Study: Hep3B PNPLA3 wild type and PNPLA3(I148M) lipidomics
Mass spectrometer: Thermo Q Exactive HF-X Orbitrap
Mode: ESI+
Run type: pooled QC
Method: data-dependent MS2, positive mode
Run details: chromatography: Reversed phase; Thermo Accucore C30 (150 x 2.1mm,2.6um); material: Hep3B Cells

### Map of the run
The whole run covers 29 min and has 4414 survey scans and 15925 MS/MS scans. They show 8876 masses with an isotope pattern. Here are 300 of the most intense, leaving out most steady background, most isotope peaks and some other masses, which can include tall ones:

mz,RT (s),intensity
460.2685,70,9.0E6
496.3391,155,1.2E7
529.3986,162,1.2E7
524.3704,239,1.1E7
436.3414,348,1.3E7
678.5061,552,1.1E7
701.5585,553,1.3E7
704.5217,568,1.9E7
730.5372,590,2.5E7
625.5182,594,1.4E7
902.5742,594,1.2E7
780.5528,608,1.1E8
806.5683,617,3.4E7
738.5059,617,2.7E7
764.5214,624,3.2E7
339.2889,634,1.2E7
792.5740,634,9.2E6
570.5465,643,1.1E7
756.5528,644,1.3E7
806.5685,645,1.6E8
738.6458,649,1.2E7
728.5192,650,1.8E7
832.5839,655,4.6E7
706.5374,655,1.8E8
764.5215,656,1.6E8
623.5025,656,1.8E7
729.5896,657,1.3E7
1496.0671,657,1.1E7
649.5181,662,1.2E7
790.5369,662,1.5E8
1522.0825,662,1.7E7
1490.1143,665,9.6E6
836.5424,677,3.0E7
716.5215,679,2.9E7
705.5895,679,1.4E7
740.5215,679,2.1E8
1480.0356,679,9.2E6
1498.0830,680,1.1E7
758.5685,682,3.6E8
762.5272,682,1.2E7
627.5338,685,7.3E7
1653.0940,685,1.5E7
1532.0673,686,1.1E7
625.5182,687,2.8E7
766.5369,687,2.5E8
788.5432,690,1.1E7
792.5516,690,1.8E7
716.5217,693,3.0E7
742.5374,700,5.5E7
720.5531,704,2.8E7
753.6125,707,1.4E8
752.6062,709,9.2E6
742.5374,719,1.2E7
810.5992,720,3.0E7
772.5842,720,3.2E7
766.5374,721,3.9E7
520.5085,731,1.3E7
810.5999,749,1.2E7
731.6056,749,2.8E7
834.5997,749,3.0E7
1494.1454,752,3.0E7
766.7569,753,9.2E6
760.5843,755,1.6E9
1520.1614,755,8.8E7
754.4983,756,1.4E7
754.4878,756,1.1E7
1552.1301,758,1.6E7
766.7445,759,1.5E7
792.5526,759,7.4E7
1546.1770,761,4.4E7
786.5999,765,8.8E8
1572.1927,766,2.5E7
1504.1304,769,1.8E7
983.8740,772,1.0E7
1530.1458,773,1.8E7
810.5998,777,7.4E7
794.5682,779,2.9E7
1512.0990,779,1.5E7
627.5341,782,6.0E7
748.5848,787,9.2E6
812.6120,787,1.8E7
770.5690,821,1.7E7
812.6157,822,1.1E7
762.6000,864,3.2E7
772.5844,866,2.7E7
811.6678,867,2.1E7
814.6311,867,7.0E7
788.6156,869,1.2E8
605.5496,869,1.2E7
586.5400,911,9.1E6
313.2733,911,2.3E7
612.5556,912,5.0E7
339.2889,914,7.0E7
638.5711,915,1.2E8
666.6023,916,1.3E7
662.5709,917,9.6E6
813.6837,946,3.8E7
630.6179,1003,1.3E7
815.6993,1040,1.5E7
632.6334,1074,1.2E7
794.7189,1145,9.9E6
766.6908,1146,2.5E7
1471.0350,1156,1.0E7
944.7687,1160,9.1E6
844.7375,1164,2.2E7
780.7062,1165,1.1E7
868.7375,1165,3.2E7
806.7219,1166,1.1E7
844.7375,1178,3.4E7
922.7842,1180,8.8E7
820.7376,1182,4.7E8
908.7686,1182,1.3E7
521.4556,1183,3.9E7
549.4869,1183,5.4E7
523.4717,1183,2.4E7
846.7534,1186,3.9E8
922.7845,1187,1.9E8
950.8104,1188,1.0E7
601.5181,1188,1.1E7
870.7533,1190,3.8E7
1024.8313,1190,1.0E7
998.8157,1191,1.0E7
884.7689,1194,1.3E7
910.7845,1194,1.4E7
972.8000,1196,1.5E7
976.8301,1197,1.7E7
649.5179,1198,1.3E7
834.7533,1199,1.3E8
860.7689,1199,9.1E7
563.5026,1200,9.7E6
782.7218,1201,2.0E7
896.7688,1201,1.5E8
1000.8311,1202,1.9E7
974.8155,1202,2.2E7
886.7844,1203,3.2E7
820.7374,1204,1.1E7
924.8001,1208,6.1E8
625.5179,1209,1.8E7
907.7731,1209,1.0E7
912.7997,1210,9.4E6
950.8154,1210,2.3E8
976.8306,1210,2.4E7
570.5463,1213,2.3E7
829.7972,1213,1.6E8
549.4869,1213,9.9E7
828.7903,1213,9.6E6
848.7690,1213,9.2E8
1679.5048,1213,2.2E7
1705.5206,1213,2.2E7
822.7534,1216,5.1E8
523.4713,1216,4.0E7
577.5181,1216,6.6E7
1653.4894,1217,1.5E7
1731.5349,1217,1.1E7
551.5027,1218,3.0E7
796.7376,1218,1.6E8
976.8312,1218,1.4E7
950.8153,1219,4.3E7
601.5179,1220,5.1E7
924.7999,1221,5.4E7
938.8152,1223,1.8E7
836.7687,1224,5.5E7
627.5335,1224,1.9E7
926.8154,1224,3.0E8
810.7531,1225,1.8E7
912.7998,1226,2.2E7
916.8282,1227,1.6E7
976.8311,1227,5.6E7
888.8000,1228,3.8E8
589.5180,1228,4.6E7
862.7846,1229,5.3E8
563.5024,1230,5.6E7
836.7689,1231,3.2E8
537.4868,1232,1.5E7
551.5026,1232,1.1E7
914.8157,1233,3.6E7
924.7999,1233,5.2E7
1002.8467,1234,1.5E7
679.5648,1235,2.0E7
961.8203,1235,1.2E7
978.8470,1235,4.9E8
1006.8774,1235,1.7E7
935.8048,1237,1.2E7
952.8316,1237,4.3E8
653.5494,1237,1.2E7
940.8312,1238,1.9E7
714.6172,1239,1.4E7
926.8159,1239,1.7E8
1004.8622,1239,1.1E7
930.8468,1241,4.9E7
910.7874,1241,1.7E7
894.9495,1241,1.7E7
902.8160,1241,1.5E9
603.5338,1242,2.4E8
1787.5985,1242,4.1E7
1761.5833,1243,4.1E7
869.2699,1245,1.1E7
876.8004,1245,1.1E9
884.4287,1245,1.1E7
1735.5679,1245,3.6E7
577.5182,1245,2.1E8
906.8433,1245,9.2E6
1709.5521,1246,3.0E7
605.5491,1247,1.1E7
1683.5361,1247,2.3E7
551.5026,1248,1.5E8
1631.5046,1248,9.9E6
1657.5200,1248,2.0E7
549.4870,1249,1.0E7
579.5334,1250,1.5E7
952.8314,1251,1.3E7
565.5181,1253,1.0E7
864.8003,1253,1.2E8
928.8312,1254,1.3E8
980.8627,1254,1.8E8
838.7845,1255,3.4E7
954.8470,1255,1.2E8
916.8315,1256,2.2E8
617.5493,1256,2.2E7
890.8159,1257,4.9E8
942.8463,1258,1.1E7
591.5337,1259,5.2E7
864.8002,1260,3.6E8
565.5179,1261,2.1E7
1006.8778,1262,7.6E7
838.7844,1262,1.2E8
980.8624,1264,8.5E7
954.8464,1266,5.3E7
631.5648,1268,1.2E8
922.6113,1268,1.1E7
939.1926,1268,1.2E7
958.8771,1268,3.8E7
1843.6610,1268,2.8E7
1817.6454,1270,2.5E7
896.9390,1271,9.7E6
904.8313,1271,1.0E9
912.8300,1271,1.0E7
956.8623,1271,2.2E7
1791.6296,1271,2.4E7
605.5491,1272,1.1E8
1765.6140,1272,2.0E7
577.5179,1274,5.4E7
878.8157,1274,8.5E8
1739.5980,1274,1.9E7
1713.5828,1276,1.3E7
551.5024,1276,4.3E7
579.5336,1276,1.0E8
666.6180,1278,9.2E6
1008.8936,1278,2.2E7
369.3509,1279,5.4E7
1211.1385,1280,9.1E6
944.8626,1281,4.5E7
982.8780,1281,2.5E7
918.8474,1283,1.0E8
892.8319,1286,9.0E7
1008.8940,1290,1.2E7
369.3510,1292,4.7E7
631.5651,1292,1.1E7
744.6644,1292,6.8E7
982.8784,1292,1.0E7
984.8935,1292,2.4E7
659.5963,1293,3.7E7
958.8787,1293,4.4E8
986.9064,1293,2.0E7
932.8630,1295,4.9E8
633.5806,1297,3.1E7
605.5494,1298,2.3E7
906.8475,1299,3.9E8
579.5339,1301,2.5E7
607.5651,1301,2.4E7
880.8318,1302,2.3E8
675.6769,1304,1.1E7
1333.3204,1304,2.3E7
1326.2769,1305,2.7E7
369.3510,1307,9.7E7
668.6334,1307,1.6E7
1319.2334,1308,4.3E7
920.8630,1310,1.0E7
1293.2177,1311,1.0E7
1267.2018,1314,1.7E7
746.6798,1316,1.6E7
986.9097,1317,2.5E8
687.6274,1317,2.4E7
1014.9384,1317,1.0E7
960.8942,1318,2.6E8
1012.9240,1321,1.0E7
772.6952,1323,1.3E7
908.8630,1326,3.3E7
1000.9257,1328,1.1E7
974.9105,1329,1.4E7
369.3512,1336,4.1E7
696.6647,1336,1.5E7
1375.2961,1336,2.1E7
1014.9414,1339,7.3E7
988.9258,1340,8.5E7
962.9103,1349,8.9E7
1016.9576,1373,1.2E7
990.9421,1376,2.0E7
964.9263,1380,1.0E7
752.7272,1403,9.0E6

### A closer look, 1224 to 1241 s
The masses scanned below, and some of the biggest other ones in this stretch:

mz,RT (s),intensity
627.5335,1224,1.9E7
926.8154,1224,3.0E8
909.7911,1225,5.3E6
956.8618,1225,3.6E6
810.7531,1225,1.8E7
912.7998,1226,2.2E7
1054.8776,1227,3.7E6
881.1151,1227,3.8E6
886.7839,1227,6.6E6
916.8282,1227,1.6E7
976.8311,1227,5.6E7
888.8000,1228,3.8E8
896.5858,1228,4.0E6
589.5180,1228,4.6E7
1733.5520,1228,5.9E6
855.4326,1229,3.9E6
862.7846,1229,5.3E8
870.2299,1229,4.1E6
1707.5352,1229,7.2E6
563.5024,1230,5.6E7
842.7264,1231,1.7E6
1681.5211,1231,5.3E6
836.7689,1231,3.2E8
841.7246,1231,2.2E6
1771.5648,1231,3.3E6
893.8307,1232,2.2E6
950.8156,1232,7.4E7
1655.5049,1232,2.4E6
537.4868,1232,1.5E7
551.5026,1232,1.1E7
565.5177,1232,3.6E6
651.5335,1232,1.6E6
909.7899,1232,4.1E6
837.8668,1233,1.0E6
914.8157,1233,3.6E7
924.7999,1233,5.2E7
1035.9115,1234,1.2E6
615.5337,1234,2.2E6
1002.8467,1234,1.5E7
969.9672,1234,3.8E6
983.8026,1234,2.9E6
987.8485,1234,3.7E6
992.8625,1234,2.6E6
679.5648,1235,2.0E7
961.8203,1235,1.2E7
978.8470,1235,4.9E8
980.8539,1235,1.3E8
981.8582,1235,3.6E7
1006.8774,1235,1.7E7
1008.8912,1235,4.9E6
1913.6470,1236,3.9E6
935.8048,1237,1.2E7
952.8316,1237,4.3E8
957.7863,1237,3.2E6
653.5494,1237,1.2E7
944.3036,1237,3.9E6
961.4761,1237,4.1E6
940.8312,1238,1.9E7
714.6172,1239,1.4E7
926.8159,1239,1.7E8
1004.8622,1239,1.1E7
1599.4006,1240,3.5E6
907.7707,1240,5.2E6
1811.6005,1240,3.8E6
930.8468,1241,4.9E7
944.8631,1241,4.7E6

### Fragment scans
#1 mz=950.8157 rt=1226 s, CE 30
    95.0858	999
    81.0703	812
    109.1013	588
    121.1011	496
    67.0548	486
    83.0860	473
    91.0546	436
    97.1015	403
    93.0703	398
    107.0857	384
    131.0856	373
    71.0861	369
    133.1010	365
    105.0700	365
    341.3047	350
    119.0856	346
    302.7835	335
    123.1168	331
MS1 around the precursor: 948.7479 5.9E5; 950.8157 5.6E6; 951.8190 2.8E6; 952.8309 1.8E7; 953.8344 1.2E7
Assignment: Ion formula probably C61H108NO6+.
Assigned peaks: 67.0548 C5H7+; 71.0861 C5H11+; 81.0703 C6H9+; 83.0860 C6H11+; 91.0546 C7H7+; 93.0703 C7H9+; 95.0858 C7H11+; 97.1015 C7H13+; 105.0700 C8H9+; 107.0857 C8H11+; 109.1013 C8H13+; 119.0856 C9H11+; 121.1011 C9H13+; 123.1168 C9H15+; 131.0856 C10H11+; 133.1010 C10H13+

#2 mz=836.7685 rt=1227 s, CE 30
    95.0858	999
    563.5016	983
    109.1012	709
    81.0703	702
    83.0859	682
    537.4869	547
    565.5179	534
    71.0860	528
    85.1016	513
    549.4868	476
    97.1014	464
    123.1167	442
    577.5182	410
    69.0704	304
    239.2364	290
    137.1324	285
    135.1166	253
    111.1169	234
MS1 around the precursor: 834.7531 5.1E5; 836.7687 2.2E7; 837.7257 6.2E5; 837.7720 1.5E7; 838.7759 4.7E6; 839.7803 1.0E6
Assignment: Level 3: TG 49:1 | C52H98O6 | [M+NH4]+.
Assigned peaks: 69.0704 C5H9+; 71.0860 C5H11+; 81.0703 C6H9+; 83.0859 C6H11+; 85.1016 C6H13+; 95.0858 C7H11+; 97.1014 C7H13+; 109.1012 C8H13+; 111.1169 C8H15+; 123.1167 C9H15+; 135.1166 C10H15+; 137.1324 C10H17+

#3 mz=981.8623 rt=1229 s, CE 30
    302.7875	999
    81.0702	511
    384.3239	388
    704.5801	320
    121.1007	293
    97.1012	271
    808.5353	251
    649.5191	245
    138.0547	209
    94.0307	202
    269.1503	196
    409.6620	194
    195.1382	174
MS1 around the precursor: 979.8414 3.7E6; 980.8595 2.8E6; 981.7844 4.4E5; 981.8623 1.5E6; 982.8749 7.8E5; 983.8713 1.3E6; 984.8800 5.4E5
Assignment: Ion formula probably C63H114NO6+. The selected precursor is its M+1 isotope peak.

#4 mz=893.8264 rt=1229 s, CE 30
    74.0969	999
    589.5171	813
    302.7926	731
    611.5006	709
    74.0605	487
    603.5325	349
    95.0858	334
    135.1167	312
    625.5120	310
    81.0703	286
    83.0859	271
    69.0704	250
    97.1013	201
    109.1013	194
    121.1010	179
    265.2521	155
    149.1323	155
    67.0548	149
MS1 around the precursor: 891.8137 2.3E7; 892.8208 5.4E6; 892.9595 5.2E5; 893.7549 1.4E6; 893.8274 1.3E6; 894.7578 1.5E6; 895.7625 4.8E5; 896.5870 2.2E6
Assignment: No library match. Formula: undetermined. The spectrum may be mixed.

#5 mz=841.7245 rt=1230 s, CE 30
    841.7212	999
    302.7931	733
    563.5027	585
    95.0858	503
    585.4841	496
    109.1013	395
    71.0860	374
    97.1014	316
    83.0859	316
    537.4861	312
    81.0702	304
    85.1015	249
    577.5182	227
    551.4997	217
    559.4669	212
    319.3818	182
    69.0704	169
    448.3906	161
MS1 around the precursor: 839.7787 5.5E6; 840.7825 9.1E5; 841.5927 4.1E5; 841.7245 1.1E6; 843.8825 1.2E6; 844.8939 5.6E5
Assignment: Appears at about the same time as scan 2, and the two masses fit one molecule, C52H98O6, as [M+NH4]+ there and [M+Na]+ here. Going by this scan only: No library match. Formula: undetermined.

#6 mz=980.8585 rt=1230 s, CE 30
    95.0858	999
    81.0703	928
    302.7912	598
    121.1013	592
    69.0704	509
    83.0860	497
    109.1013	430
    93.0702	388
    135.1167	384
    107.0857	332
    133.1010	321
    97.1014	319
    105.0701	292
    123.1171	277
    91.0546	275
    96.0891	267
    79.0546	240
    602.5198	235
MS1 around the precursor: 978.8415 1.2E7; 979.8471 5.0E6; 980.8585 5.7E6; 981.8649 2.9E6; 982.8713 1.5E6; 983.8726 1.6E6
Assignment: Ion C63H114NO6+, likely [M+NH4]+ of C63H110O6; structure open.
Assigned peaks: 69.0704 C5H9+; 79.0546 C6H7+; 81.0703 C6H9+; 83.0860 C6H11+; 91.0546 C7H7+; 93.0702 C7H9+; 95.0858 C7H11+; 97.1014 C7H13+; 105.0701 C8H9+; 107.0857 C8H11+; 109.1013 C8H13+; 121.1013 C9H13+; 123.1171 C9H15+; 133.1010 C10H13+; 135.1167 C10H15+

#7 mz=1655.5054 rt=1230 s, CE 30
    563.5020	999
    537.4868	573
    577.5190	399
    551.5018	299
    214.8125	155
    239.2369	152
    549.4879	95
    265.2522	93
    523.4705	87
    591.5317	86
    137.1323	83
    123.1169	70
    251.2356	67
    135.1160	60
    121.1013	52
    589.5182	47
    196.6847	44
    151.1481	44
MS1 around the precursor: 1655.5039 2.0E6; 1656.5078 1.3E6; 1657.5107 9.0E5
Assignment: Elutes with scan 2, and together they fit one molecule, C52H98O6, as [M+NH4]+ there and [2M+NH4]+ here. That would make the ion C104H200NO12+.

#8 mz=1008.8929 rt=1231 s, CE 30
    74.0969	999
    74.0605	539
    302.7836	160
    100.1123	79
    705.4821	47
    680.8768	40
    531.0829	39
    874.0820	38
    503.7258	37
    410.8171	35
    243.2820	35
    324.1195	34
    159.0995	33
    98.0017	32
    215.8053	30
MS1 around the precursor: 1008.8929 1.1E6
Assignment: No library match. Formula: undetermined.

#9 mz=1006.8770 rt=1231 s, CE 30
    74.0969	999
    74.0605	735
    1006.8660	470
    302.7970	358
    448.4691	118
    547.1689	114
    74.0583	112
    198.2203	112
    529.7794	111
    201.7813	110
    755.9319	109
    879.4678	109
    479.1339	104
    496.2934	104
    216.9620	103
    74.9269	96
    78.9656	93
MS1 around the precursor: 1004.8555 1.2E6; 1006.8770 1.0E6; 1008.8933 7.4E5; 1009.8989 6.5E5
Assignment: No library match. Formula: undetermined.

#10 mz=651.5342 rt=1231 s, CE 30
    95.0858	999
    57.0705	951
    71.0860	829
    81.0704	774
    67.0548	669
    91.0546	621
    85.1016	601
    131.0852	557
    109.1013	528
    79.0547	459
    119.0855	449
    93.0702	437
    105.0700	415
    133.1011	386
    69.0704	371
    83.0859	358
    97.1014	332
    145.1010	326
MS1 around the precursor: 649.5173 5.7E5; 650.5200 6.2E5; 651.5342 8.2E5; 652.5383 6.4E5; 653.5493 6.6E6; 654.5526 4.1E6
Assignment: Ion formula probably C43H71O4+.
Assigned peaks: 57.0705 C4H9+; 67.0548 C5H7+; 69.0704 C5H9+; 71.0860 C5H11+; 79.0547 C6H7+; 81.0704 C6H9+; 83.0859 C6H11+; 85.1016 C6H13+; 91.0546 C7H7+; 93.0702 C7H9+; 95.0858 C7H11+; 97.1014 C7H13+; 105.0700 C8H9+; 109.1013 C8H13+; 119.0855 C9H11+; 131.0852 C10H11+; 133.1011 C10H13+; 145.1010 C11H13+

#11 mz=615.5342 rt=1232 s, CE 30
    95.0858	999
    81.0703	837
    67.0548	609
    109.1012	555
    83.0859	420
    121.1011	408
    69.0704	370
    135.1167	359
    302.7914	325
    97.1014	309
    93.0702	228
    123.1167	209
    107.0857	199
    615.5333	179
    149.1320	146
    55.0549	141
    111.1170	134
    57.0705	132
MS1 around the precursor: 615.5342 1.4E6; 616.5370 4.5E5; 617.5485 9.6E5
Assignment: Ion formula probably C40H71O4+. Class: Glycerolipids.
Assigned peaks: 55.0549 C4H7+; 57.0705 C4H9+; 67.0548 C5H7+; 69.0704 C5H9+; 81.0703 C6H9+; 83.0859 C6H11+; 93.0702 C7H9+; 95.0858 C7H11+; 97.1014 C7H13+; 107.0857 C8H11+; 109.1012 C8H13+; 111.1170 C8H15+; 121.1011 C9H13+; 123.1167 C9H15+; 135.1167 C10H15+; 149.1320 C11H17+; 615.5333 C40H71O4+ (precursor)

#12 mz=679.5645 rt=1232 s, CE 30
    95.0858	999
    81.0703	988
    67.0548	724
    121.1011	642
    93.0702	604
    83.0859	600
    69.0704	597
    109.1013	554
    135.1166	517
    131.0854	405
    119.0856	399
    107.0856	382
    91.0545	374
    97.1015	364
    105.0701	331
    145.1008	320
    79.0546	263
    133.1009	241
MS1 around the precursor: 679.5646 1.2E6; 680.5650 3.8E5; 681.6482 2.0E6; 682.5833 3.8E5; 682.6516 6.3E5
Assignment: Ion C45H75O4+, likely [M+H-H2O]+ of C45H76O5; structure open.
Assigned peaks: 67.0548 C5H7+; 69.0704 C5H9+; 79.0546 C6H7+; 81.0703 C6H9+; 83.0859 C6H11+; 91.0545 C7H7+; 93.0702 C7H9+; 95.0858 C7H11+; 97.1015 C7H13+; 105.0701 C8H9+; 107.0856 C8H11+; 109.1013 C8H13+; 119.0856 C9H11+; 121.1011 C9H13+; 131.0854 C10H11+; 133.1009 C10H13+; 135.1166 C10H15+; 145.1008 C11H13+

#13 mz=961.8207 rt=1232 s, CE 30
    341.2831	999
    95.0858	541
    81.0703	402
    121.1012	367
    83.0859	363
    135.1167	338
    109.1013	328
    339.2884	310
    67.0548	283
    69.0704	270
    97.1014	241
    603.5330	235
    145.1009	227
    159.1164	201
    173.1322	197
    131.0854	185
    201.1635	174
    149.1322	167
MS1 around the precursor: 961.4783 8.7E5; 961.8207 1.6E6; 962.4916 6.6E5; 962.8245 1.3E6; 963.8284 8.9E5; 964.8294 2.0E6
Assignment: The ion is C63H109O6+. This ion alone may not settle the call.
Assigned peaks: 67.0548 C5H7+; 69.0704 C5H9+; 81.0703 C6H9+; 83.0859 C6H11+; 95.0858 C7H11+; 97.1014 C7H13+; 109.1013 C8H13+; 121.1012 C9H13+; 131.0854 C10H11+; 135.1167 C10H15+; 145.1009 C11H13+; 149.1322 C11H17+; 159.1164 C12H15+; 173.1322 C13H17+; 201.1635 C15H21+

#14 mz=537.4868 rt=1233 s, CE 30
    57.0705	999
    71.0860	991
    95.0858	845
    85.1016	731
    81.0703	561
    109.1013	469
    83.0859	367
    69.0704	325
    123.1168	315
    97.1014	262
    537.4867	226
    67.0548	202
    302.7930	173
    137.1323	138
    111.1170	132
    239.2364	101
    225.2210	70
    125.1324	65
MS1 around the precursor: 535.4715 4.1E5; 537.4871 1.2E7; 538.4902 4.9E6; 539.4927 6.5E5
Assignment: The ion is C34H65O4+.
Assigned peaks: 57.0705 C4H9+; 67.0548 C5H7+; 69.0704 C5H9+; 71.0860 C5H11+; 81.0703 C6H9+; 83.0859 C6H11+; 85.1016 C6H13+; 95.0858 C7H11+; 97.1014 C7H13+; 109.1013 C8H13+; 111.1170 C8H15+; 123.1168 C9H15+; 125.1324 C9H17+; 137.1323 C10H17+; 225.2210 C15H29O+; 537.4867 C34H65O4+ (precursor)

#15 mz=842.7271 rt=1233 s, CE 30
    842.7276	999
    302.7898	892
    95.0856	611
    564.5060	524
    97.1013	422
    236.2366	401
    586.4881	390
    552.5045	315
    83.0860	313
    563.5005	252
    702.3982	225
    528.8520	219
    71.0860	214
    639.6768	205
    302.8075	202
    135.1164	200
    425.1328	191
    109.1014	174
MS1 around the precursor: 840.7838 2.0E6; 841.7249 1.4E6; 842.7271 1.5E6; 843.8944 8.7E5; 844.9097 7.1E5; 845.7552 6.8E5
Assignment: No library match. Formula: undetermined.

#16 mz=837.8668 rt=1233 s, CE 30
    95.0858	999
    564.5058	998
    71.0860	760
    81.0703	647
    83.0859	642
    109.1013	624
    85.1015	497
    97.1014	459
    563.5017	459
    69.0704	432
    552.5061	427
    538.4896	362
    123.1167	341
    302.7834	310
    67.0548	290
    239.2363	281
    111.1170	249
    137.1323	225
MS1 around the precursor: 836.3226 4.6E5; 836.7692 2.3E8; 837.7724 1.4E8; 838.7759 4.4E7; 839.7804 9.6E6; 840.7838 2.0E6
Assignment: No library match. Formula: undetermined. The spectrum may be mixed.

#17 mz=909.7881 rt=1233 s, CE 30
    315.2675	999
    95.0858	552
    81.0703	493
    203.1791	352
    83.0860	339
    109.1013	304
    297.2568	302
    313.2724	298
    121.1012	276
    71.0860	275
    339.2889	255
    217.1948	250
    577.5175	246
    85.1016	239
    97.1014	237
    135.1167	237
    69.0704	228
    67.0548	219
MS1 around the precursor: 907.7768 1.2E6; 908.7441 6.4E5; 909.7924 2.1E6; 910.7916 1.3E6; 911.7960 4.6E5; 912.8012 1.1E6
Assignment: Ion formula probably C59H105O6+.
Assigned peaks: 67.0548 C5H7+; 69.0704 C5H9+; 71.0860 C5H11+; 81.0703 C6H9+; 83.0860 C6H11+; 85.1016 C6H13+; 95.0858 C7H11+; 97.1014 C7H13+; 109.1013 C8H13+; 121.1012 C9H13+; 135.1167 C10H15+; 203.1791 C15H23+; 217.1948 C16H25+

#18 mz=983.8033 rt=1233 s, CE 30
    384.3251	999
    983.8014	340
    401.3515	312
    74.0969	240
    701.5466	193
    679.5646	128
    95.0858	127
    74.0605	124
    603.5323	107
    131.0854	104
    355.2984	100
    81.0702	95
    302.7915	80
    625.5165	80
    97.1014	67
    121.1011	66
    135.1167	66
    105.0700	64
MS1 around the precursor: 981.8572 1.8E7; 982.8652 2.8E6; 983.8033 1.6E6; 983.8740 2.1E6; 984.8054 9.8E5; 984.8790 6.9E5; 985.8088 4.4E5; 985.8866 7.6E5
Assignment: Elutes with scan 13, and together they fit one molecule, C63H108O6, as [M+H]+ there and [M+Na]+ here. That would make the ion C63H108NaO6+.
Assigned peaks: 81.0702 C6H9+; 95.0858 C7H11+; 97.1014 C7H13+; 105.0700 C8H9+; 121.1011 C9H13+; 131.0854 C10H11+; 135.1167 C10H15+; 355.2984 C23H40NaO+; 603.5323 C37H72NaO4+; 625.5165 C39H70NaO4+; 679.5646 C43H76NaO4+; 983.8014 C63H108NaO6+ (precursor)

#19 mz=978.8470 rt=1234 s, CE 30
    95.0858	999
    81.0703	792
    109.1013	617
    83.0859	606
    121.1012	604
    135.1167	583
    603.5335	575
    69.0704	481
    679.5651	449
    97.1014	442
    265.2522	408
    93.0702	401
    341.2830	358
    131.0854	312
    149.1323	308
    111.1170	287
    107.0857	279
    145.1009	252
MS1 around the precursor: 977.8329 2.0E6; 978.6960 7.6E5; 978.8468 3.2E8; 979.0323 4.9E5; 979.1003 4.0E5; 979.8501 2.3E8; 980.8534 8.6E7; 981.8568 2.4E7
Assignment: Elutes with scan 13, and together they fit one molecule, C63H108O6, as [M+H]+ there and [M+NH4]+ here. [M+NH4]+ of TG 60:7, C63H108O6 (rule-based lipid annotation).
Assigned peaks: 69.0704 C5H9+; 81.0703 C6H9+; 83.0859 C6H11+; 93.0702 C7H9+; 95.0858 C7H11+; 97.1014 C7H13+; 107.0857 C8H11+; 109.1013 C8H13+; 111.1170 C8H15+; 121.1012 C9H13+; 131.0854 C10H11+; 135.1167 C10H15+; 145.1009 C11H13+; 149.1323 C11H17+

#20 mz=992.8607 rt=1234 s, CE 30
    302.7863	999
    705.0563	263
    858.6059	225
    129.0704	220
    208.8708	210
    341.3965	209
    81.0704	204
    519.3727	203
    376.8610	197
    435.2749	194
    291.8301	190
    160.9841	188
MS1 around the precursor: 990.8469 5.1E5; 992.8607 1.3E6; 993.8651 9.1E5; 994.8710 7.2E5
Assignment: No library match. Formula: undetermined.

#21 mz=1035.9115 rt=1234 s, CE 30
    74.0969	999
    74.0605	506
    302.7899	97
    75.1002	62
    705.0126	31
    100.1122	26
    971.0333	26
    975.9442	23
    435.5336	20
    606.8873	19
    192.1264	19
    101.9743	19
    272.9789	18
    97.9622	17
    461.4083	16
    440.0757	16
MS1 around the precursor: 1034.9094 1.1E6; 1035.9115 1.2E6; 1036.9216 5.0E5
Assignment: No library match. Formula: undetermined.

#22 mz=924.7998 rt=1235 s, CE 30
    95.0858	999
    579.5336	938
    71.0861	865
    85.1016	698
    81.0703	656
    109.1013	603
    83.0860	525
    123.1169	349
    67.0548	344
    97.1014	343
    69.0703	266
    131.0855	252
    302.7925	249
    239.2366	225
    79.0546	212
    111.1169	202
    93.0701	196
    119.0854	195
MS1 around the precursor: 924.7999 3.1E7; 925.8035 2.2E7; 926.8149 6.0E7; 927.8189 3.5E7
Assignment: Ion C59H106NO6+, likely [M+NH4]+ of C59H102O6; structure open. Class: Glycerolipids.
Assigned peaks: 67.0548 C5H7+; 69.0703 C5H9+; 71.0861 C5H11+; 79.0546 C6H7+; 81.0703 C6H9+; 83.0860 C6H11+; 85.1016 C6H13+; 93.0701 C7H9+; 95.0858 C7H11+; 97.1014 C7H13+; 109.1013 C8H13+; 111.1169 C8H15+; 119.0854 C9H11+; 123.1169 C9H15+; 131.0855 C10H11+; 239.2366 C16H31O+

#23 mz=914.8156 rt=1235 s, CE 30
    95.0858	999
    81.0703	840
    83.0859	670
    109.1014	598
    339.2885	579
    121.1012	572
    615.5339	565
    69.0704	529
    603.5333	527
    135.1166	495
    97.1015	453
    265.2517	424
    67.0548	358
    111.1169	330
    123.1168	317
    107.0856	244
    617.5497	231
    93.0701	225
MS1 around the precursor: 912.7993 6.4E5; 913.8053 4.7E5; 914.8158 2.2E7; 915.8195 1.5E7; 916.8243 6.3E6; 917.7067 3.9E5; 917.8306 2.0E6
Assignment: Level 3: TG 55:4 | C58H104O6 | [M+NH4]+.
Assigned peaks: 67.0548 C5H7+; 69.0704 C5H9+; 81.0703 C6H9+; 83.0859 C6H11+; 93.0701 C7H9+; 95.0858 C7H11+; 97.1015 C7H13+; 107.0856 C8H11+; 109.1014 C8H13+; 111.1169 C8H15+; 121.1012 C9H13+; 123.1168 C9H15+; 135.1166 C10H15+

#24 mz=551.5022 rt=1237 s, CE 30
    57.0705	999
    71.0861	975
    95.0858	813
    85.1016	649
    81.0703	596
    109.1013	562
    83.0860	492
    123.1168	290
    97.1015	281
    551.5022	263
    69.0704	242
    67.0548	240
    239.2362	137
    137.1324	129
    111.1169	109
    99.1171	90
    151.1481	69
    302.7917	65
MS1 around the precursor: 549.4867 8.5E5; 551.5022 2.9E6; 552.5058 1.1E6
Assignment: Ion formula probably C35H67O4+.
Assigned peaks: 57.0705 C4H9+; 67.0548 C5H7+; 69.0704 C5H9+; 71.0861 C5H11+; 81.0703 C6H9+; 83.0860 C6H11+; 85.1016 C6H13+; 95.0858 C7H11+; 97.1015 C7H13+; 99.1171 C7H15+; 109.1013 C8H13+; 111.1169 C8H15+; 123.1168 C9H15+; 137.1324 C10H17+; 151.1481 C11H19+; 551.5022 C35H67O4+ (precursor)

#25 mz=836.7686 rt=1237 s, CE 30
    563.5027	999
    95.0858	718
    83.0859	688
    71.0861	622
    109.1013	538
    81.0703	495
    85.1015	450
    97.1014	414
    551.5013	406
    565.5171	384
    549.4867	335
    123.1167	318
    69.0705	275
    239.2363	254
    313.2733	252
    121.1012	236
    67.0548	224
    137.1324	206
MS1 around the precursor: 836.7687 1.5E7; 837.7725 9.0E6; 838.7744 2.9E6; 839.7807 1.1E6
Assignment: Lipid: TG 49:1 (C52H98O6, [M+NH4]+). Sum composition; the individual chains are not resolved.
Assigned peaks: 67.0548 C5H7+; 69.0705 C5H9+; 71.0861 C5H11+; 81.0703 C6H9+; 83.0859 C6H11+; 85.1015 C6H13+; 95.0858 C7H11+; 97.1014 C7H13+; 109.1013 C8H13+; 121.1012 C9H13+; 123.1167 C9H15+; 137.1324 C10H17+

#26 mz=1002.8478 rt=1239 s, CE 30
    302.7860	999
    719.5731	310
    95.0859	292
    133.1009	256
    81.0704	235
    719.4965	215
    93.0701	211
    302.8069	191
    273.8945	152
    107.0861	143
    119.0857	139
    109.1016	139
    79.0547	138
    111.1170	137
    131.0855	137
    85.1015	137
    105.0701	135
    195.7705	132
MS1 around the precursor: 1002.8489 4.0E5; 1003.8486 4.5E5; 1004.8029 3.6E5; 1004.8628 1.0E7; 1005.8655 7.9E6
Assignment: Ion formula probably C65H112NO6+. Much of the strong signal is not assigned to this ion.

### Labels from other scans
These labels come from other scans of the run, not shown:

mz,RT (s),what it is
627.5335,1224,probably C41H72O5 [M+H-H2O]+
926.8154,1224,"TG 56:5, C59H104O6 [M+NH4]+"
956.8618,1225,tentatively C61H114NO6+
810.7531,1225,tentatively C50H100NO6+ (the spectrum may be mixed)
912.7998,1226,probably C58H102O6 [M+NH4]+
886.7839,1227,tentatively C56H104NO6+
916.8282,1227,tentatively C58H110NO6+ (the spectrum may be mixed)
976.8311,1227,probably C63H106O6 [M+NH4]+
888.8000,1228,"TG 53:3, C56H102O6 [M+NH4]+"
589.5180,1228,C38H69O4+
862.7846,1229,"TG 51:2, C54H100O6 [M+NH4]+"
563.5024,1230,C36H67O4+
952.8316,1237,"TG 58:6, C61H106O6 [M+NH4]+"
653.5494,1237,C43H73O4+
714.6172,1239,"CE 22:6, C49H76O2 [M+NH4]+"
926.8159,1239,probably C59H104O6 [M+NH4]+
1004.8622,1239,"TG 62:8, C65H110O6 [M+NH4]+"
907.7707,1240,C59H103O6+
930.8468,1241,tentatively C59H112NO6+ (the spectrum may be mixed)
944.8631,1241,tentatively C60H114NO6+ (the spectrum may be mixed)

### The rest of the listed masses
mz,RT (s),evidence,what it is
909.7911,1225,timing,probably [M+H]+ of the molecule that gives 926.8154 (TG 56:5)
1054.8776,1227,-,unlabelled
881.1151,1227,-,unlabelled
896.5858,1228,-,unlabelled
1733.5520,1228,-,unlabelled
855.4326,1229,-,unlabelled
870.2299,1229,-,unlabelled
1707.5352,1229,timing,probably [2M+NH4]+ of the molecule that gives 862.7846 (TG 51:2)
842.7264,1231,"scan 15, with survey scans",probably an isotope peak of 841.7246
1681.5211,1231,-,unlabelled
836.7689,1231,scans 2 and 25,"TG 49:1, C52H98O6 [M+NH4]+"
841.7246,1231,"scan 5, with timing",probably [M+Na]+ of the molecule that gives 836.7689 (TG 49:1)
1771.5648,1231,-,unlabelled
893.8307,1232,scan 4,unlabelled
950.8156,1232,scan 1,tentatively C61H108NO6+
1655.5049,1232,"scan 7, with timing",probably [2M+NH4]+ of the molecule that gives 836.7689 (TG 49:1)
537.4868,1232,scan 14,C34H65O4+
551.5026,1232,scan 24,tentatively C35H67O4+
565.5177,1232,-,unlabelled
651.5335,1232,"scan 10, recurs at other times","tentatively C43H71O4+ (perhaps background, or a peak's tail)"
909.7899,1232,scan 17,tentatively C59H105O6+
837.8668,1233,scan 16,unlabelled
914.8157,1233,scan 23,"TG 55:4, C58H104O6 [M+NH4]+"
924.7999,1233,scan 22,probably C59H102O6 [M+NH4]+
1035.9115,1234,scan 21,unlabelled
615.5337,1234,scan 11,tentatively C40H71O4+
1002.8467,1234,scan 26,tentatively C65H112NO6+ (the spectrum may be mixed)
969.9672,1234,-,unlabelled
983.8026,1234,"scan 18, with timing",probably [M+Na]+ of the molecule that gives 978.8470 (TG 60:7)
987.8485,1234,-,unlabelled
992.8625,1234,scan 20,unlabelled
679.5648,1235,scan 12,probably C45H76O5 [M+H-H2O]+
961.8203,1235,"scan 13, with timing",probably [M+H]+ of the molecule that gives 978.8470 (TG 60:7)
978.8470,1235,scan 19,"TG 60:7, C63H108O6 [M+NH4]+"
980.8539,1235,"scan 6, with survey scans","probably an isotope peak of 978.8470, and not the ion that its scan alone suggests"
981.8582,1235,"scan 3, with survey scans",probably an isotope peak of 978.8470
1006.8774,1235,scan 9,unlabelled
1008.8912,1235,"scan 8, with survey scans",probably an isotope peak of 1006.8774
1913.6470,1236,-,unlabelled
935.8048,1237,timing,probably [M+H]+ of the molecule that gives 952.8316 (TG 58:6)
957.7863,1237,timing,probably [M+Na]+ of the molecule that gives 952.8316 (TG 58:6)
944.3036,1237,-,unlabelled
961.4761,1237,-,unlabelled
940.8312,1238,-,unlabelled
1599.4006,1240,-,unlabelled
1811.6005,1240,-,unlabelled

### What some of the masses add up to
- At 1224 s, 2 masses probably come from one molecule, TG 56:5 (C59H104O6): 926.8154 [M+NH4]+ and 909.7911 [M+H]+.
- At 1229 s, 2 masses probably come from one molecule, TG 51:2 (C54H100O6): 862.7846 [M+NH4]+ and 1707.5352 [2M+NH4]+.
- At 1231 s, 3 masses probably come from one molecule, TG 49:1 (C52H98O6): 836.7689 [M+NH4]+, 841.7246 [M+Na]+ and 1655.5049 [2M+NH4]+.
- At 1235 s, 3 masses probably come from one molecule, TG 60:7 (C63H108O6): 978.8470 [M+NH4]+, 961.8203 [M+H]+ and 983.8026 [M+Na]+.
- At 1237 s, 3 masses probably come from one molecule, TG 58:6 (C61H106O6): 952.8316 [M+NH4]+, 935.8048 [M+H]+ and 957.7863 [M+Na]+.